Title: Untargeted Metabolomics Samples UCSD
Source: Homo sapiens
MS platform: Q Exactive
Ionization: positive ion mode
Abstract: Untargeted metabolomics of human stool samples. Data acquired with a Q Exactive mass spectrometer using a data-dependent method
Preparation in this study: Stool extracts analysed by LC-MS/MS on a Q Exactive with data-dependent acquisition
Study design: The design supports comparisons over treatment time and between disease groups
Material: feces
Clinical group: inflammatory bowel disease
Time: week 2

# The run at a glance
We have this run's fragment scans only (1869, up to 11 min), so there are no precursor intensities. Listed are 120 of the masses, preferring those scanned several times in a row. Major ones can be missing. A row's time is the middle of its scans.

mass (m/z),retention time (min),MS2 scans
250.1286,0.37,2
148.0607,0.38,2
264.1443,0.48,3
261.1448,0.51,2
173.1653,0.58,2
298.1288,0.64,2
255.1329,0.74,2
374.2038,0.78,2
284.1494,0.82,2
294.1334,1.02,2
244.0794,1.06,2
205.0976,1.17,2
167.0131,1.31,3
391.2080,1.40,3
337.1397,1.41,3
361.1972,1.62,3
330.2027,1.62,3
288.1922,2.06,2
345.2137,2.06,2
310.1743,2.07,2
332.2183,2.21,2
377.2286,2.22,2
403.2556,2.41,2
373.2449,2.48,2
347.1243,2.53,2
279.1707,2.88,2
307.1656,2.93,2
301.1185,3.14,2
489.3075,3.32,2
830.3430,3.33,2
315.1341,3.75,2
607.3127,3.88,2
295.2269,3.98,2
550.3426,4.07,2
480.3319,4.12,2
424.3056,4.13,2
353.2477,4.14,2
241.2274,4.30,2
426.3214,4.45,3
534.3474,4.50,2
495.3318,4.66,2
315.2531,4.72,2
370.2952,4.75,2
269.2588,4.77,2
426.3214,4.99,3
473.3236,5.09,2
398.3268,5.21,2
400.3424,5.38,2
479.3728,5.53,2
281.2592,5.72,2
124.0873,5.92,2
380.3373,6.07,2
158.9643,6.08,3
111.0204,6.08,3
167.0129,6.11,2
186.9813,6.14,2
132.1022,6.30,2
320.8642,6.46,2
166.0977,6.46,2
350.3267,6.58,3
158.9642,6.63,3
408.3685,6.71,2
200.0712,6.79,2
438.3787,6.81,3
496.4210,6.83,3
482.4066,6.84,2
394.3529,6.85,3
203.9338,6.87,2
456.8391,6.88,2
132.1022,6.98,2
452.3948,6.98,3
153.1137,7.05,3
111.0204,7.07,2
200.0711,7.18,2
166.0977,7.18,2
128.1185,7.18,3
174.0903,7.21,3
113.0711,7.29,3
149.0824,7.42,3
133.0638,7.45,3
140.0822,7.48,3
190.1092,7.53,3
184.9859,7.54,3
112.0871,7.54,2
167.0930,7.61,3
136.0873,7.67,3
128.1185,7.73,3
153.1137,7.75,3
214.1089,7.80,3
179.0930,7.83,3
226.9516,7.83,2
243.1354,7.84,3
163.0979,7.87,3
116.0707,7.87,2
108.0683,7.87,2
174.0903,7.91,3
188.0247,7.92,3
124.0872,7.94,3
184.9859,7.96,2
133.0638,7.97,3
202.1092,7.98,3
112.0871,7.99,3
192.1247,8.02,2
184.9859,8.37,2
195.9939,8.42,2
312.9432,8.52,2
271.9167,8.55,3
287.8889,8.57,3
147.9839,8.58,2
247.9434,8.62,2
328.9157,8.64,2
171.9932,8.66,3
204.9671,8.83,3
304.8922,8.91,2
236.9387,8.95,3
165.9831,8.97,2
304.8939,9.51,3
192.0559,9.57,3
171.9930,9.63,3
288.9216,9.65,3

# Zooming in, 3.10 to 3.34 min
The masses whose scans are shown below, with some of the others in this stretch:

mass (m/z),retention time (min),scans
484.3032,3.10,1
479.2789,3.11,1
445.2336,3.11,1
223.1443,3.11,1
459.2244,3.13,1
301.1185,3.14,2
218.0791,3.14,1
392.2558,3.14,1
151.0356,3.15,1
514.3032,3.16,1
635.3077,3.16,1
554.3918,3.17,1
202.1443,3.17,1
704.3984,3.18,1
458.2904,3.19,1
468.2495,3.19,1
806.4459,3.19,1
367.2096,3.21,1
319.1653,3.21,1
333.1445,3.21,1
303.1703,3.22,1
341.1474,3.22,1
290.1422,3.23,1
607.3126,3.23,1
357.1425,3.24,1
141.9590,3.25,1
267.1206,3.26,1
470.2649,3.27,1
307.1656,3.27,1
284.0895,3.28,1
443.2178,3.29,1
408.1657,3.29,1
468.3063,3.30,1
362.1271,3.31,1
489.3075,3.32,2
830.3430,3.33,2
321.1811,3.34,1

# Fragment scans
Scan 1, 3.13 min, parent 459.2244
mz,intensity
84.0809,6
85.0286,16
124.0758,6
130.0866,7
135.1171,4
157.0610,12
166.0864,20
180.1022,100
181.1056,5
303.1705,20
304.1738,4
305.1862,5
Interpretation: By mass alone: 157.0610 C6H9N2O3+, 130.0866 C6H12NO2+, 124.0758 C7H10NO+, 85.0286 C4H5O2+, 84.0809 C5H10N+. Formula candidates: C23H31N4O6+, score 0.50.

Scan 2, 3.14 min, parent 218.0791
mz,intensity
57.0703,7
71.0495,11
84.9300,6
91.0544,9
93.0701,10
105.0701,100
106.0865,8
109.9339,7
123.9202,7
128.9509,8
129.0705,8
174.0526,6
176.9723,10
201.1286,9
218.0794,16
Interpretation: Tentative composition C10H13NNaO3+. Another ion of the same compound would help confirm this.
Peaks:
- 218.0794 = C10H13NNaO3+ precursor
- 174.0526 = C8H9NNaO2+ (C2H4O lost)
- 129.0705 = C10H9+
- 105.0701 = C8H9+ (C2H4NNaO3 lost)
- 93.0701 = C7H9+ (C3H4NNaO3 lost)
- 91.0544 = C7H7+ (C3H6NNaO3 lost)
- 71.0495 = C4H7O+ (C6H6NNaO2 lost)
- 57.0703 = C4H9+ (C6H4NNaO3 lost)

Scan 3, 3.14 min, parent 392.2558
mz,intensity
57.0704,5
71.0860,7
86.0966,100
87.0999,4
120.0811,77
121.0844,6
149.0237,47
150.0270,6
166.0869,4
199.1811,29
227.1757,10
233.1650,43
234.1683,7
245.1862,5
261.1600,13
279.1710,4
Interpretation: Ion C21H34N3O4+, likely [M+H]+ of C21H33N3O4; structure open.
Possible structures for C21H33N3O4 [M+H]+ (probability):
- Ile-Phe-Ile, CCC(C)C(N)C(=O)NC(Cc1ccccc1)C(=O)NC(C(=O)O)C(C)CC 9%
- Leu-Phe-Ile, CCC(C)C(NC(=O)C(Cc1ccccc1)NC(=O)C(N)CC(C)C)C(=O)O 7%
- Leu-Phe-Leu, CC(C)CC(N)C(=O)NC(Cc1ccccc1)C(=O)NC(CC(C)C)C(=O)O 5%
- Ile-Phe-Leu, CCC(C)C(N)C(=O)NC(Cc1ccccc1)C(=O)NC(CC(C)C)C(=O)O 3%
- other 76%
Peaks:
- 279.1710 = C15H23N2O3+ (C6H11NO lost)
- 261.1600 = C15H21N2O2+ (C6H13NO2 lost)
- 245.1862 = C12H25N2O3+ (C9H9NO lost)
- 233.1650 = C14H21N2O+ (C7H13NO3 lost)
- 227.1757 = C12H23N2O2+ (C9H11NO2 lost)
- 199.1811 = C11H23N2O+ (C10H11NO3 lost)
- 166.0869 = C9H12NO2+
- 149.0237 = C8H5O3+
- 120.0811 = C8H10N+
- 86.0966 = C5H12N+
- 71.0860 = C5H11+
- 57.0704 = C4H9+

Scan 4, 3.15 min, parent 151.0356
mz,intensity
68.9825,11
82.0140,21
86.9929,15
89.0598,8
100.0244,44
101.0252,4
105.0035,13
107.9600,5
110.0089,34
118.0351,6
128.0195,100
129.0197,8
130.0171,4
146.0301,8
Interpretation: Likely magnesium adduct ion: MgC5H7N2O2+.

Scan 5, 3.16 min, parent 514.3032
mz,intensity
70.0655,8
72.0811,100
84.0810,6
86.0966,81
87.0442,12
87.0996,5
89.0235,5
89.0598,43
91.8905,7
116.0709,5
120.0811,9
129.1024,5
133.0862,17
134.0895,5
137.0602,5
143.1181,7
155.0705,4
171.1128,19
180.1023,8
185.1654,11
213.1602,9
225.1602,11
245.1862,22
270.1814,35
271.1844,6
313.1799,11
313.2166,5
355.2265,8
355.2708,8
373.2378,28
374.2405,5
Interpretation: By mass alone: 143.1181 C7H15N2O+, 133.0862 C6H13O3+, 120.0811 C8H10N+, 116.0709 C5H10NO2+, 89.0598 C4H9O2+, 87.0442 C4H7O2+, 86.0966 C5H12N+, 84.0810 C5H10N+, 72.0811 C4H10N+, 70.0655 C4H8N+. Often a marker: 133.0862 (polyethylene glycol unit), 89.0598 (polyethylene glycol unit), 86.0966 (leucine or isoleucine immonium); isomers are possible.

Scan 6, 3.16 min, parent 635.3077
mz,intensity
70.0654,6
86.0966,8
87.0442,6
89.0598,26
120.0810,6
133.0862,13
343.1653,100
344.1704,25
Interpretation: By mass alone: 133.0862 C6H13O3+, 120.0810 C8H10N+, 89.0598 C4H9O2+, 87.0442 C4H7O2+, 86.0966 C5H12N+, 70.0654 C4H8N+. Often a marker: 89.0598 (polyethylene glycol unit); isomers are possible.

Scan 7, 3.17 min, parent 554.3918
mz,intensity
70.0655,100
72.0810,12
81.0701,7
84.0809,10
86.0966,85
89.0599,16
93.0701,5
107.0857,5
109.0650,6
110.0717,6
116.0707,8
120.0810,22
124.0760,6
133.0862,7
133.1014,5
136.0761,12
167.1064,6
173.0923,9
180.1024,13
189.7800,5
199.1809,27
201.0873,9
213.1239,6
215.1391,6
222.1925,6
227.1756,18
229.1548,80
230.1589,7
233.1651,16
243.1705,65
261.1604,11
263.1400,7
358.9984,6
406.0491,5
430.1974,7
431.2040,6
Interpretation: Tentative composition C28H52N5O6+.
Peaks:
- 263.1400 = C14H19N2O3+
- 261.1604 = C15H21N2O2+
- 243.1705 = C12H23N2O3+
- 233.1651 = C14H21N2O+
- 229.1548 = C11H21N2O3+
- 227.1756 = C12H23N2O2+
- 222.1925 = C8H24N5O2+
- 215.1391 = C10H19N2O3+
- 213.1239 = C10H17N2O3+
- 201.0873 = C8H13N2O4+
- 199.1809 = C11H23N2O+
- 180.1024 = C10H14NO2+
- 173.0923 = C7H13N2O3+
- 167.1064 = C10H15O2+
- 136.0761 = C8H10NO+
- 133.1014 = C10H13+
- 124.0760 = C7H10NO+
- 120.0810 = C8H10N+
- 116.0707 = C5H10NO2+
- 110.0717 = C5H8N3+
- 109.0650 = C7H9O+
- 107.0857 = C8H11+
- 93.0701 = C7H9+
- 86.0966 = C5H12N+
- 84.0809 = C5H10N+
- 81.0701 = C6H9+
- 72.0810 = C4H10N+
- 70.0655 = C4H8N+

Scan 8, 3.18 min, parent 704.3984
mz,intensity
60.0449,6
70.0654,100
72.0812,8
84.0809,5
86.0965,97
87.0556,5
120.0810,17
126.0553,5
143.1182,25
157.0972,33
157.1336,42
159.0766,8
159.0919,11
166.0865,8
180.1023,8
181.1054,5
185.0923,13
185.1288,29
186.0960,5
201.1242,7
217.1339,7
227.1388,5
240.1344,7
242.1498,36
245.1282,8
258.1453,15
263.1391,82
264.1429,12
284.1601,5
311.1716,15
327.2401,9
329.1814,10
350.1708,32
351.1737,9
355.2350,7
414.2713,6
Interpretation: Ion C34H54N7O9+, likely [M+H]+ of C34H53N7O9; structure open. Likely class: Polypeptides.
Peaks:
- 355.2350 = C17H31N4O4+
- 350.1708 = C17H24N3O5+
- 327.2401 = C16H31N4O3+
- 284.1601 = C13H22N3O4+
- 263.1391 = C14H19N2O3+
- 258.1453 = C11H20N3O4+
- 245.1282 = C14H17N2O2+
- 242.1498 = C11H20N3O3+
- 240.1344 = C11H18N3O3+
- 227.1388 = C11H19N2O3+
- 217.1339 = C13H17N2O+
- 201.1242 = C9H17N2O3+
- 185.1288 = C9H17N2O2+
- 185.0923 = C8H13N2O3+
- 180.1023 = C10H14NO2+
- 166.0865 = C9H12NO2+
- 159.0919 = C10H11N2+
- 159.0766 = C6H11N2O3+
- 157.1336 = C8H17N2O+
- 157.0972 = C7H13N2O2+
- 143.1182 = C7H15N2O+
- 126.0553 = C6H8NO2+
- 120.0810 = C8H10N+
- 87.0556 = C3H7N2O+
- 86.0965 = C5H12N+
- 84.0809 = C5H10N+
- 72.0812 = C4H10N+
- 70.0654 = C4H8N+
- 60.0449 = C2H6NO+

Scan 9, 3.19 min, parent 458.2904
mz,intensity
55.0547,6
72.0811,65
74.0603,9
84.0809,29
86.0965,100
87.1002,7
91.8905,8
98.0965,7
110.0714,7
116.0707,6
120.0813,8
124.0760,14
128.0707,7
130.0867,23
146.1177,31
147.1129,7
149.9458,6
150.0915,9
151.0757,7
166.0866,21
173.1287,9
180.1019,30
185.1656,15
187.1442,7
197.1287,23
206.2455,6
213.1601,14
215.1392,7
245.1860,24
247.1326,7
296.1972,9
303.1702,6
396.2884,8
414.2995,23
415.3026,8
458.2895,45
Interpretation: Tentative composition C27H40NO5+.
Peaks:
- 458.2895 = C27H40NO5+ precursor
- 414.2995 = C26H40NO3+ (CO2 lost)
- 247.1326 = C15H19O3+
- 180.1019 = C10H14NO2+
- 166.0866 = C9H12NO2+
- 151.0757 = C9H11O2+
- 150.0915 = C9H12NO+
- 146.1177 = C7H16NO2+
- 130.0867 = C6H12NO2+
- 128.0707 = C6H10NO2+
- 124.0760 = C7H10NO+
- 120.0813 = C8H10N+
- 116.0707 = C5H10NO2+
- 98.0965 = C6H12N+
- 86.0965 = C5H12N+
- 84.0809 = C5H10N+
- 74.0603 = C3H8NO+
- 72.0811 = C4H10N+
- 55.0547 = C4H7+

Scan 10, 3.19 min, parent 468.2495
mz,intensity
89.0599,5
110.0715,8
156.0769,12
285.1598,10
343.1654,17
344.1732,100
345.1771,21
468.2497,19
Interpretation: Formula candidates: C26H34N3O5+, score 0.53. The first would be C26H33N3O5 as [M+H]+. If C26H34N3O5+: fragments: 343.1654 C19H23N2O4+, 285.1598 C17H21N2O2+, 156.0769 C6H10N3O2+, 110.0715 C5H8N3+.

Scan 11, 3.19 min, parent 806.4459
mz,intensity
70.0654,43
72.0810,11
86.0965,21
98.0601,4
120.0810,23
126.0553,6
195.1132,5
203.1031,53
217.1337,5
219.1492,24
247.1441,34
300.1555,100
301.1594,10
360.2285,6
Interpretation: Ion formula C42H60N7O9+; adduct and structure open. Likely class: Polypeptides.
Peaks:
- 360.2285 = C20H30N3O3+
- 300.1555 = C13H22N3O5+
- 247.1441 = C14H19N2O2+
- 219.1492 = C13H19N2O+
- 217.1337 = C13H17N2O+
- 203.1031 = C8H15N2O4+
- 195.1132 = C10H15N2O2+
- 126.0553 = C6H8NO2+
- 120.0810 = C8H10N+
- 98.0601 = C5H8NO+
- 86.0965 = C5H12N+
- 72.0810 = C4H10N+
- 70.0654 = C4H8N+

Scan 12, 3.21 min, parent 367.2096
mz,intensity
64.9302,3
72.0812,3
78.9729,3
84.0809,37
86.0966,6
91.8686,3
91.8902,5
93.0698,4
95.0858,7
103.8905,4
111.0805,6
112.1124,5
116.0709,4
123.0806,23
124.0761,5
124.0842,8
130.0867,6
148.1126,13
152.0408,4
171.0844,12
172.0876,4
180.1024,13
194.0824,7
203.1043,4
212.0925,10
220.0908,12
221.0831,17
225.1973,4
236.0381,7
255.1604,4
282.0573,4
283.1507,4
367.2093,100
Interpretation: By mass alone: 148.1126 C10H14N+, 130.0867 C6H12NO2+, 124.0761 C7H10NO+, 123.0806 C8H11O+, 116.0709 C5H10NO2+, 112.1124 C7H14N+, 111.0805 C7H11O+, 95.0858 C7H11+, 93.0698 C7H9+, 86.0966 C5H12N+, 84.0809 C5H10N+, 72.0812 C4H10N+. Often a marker: 86.0966 (leucine or isoleucine immonium), 84.0809 (lysine or pipecolate immonium); isomers are possible.

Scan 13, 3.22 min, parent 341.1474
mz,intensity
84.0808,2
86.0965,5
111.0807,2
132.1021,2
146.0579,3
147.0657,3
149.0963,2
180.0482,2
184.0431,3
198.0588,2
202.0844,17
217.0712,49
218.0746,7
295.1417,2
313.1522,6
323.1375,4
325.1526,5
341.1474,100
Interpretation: Ion C17H22N2NaO4+, likely [M+Na]+ of C17H22N2O4; structure open. Another ion of the same compound would help confirm this.
Peaks:
- 341.1474 = C17H22N2NaO4+ precursor
- 323.1375 = C17H20N2NaO3+ (H2O lost)
- 313.1522 = C16H22N2NaO3+ (CO lost)
- 295.1417 = C16H20N2NaO2+ (CH2O2 lost)
- 217.0712 = C10H12NNaO3+•
- 202.0844 = C10H13NNaO2+ (C7H9NO2 lost)
- 149.0963 = C10H13O+ (C7H9N2NaO3 lost)
- 147.0657 = C6H11O4+ (C11H11N2Na lost)
- 146.0579 = C7H9NNaO+ (C10H13NO3 lost)
- 132.1021 = C6H14NO2+
- 111.0807 = C7H11O+
- 86.0965 = C5H12N+
- 84.0808 = C5H10N+

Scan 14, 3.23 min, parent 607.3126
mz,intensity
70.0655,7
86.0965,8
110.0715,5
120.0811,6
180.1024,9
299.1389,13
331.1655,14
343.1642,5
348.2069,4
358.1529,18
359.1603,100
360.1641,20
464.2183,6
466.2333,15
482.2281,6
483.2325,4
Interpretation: Ion C33H43N4O7+, likely [M+H]+ of C33H42N4O7; structure open.
Peaks:
- 482.2281 = C26H32N3O6+ (C7H11NO lost)
- 466.2333 = C26H32N3O5+ (C7H11NO2 lost)
- 464.2183 = C26H30N3O5+ (C7H13NO2 lost)
- 359.1603 = C19H23N2O5+
- 358.1529 = C19H22N2O5+•
- 348.2069 = C22H26N3O+
- 331.1655 = C18H23N2O4+
- 299.1389 = C17H19N2O3+
- 180.1024 = C10H14NO2+
- 120.0811 = C8H10N+
- 110.0715 = C5H8N3+
- 86.0965 = C5H12N+
- 70.0655 = C4H8N+

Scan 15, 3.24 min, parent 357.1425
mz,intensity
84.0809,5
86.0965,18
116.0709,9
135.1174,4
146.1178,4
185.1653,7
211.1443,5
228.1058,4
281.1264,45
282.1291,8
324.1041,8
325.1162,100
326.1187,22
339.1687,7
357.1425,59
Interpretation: Ion C17H22N2NaO5+, likely [M+Na]+ of C17H22N2O5; structure open.
Peaks:
- 357.1425 = C17H22N2NaO5+ precursor
- 325.1162 = C16H18N2NaO4+ (CH4O lost)
- 281.1264 = C15H18N2NaO2+ (C2H4O3 lost)
- 211.1443 = C11H19N2O2+ (C6H3NaO3 lost)
- 146.1178 = C7H16NO2+
- 135.1174 = C10H15+
- 116.0709 = C5H10NO2+
- 86.0965 = C5H12N+
- 84.0809 = C5H10N+

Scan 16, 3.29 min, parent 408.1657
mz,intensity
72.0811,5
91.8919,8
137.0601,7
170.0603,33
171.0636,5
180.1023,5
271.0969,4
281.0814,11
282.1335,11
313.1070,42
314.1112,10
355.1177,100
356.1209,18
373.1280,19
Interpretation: Ion formula C20H26NO8+; adduct and structure open.
Peaks:
- 373.1280 = C20H21O7+ (H2O + NH3 lost)
- 355.1177 = C20H19O6+ (2 H2O + NH3 lost)
- 313.1070 = C18H17O5+
- 282.1335 = C14H20NO5+ (C6H6O3 lost)
- 281.0814 = C17H13O4+
- 271.0969 = C16H15O4+ (C4H11NO4 lost)
- 180.1023 = C10H14NO2+
- 170.0603 = C11H8NO+
- 137.0601 = C8H9O2+

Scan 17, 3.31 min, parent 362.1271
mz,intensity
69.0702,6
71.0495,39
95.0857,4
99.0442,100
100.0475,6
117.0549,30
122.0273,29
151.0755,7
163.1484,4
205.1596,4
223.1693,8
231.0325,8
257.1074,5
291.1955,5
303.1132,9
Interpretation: Formula candidates: C15H24NO7S+, score 0.60; C18H21ClN3O3+, score 0.17. If C15H24NO7S+: assigned product ions: 231.0325 C9H11O5S+, 223.1693 C14H23O2+, 205.1596 C14H21O+, 163.1484 C12H19+, 151.0755 C9H11O2+, 117.0549 C5H9O3+, 99.0442 C5H7O2+, 95.0857 C7H11+, 71.0495 C4H7O+, 69.0702 C5H9+.

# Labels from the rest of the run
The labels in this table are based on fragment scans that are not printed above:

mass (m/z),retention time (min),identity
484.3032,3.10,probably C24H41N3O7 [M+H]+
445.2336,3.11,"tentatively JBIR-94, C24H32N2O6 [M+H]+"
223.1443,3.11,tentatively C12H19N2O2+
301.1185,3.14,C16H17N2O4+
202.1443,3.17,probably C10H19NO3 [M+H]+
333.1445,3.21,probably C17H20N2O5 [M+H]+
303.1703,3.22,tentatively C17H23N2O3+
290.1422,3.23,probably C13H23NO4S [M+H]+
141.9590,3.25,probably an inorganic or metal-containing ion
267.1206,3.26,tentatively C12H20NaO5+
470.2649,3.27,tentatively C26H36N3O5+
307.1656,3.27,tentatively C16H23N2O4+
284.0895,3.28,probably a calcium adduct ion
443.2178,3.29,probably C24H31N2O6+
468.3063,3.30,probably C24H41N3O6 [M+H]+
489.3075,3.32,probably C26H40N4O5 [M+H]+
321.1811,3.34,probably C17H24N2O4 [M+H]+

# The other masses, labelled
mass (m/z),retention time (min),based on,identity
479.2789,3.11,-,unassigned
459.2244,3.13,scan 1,unassigned
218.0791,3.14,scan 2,tentatively C10H13NNaO3+
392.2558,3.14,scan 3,probably C21H33N3O4 [M+H]+
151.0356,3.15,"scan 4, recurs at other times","probably a magnesium adduct ion (perhaps background, or a peak's tail)"
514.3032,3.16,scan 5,unassigned
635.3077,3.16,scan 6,unassigned
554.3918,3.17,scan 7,tentatively C28H52N5O6+
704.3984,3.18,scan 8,probably C34H53N7O9 [M+H]+
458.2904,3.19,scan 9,tentatively C27H40NO5+
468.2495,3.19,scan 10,unassigned
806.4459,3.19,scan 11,C42H60N7O9+
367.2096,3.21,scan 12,unassigned
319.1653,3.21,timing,probably [M+H]+ of the molecule that gives 341.1474 (C17H22N2O4)
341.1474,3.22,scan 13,probably C17H22N2O4 [M+Na]+
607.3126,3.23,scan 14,probably C33H42N4O7 [M+H]+
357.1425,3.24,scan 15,probably C17H22N2O5 [M+Na]+
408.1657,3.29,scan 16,C20H26NO8+
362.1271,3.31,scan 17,unassigned
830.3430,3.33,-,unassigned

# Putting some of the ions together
- At 3.22 min, 2 masses probably come from one molecule, C17H22N2O4: 341.1474 [M+Na]+ and 319.1653 [M+H]+.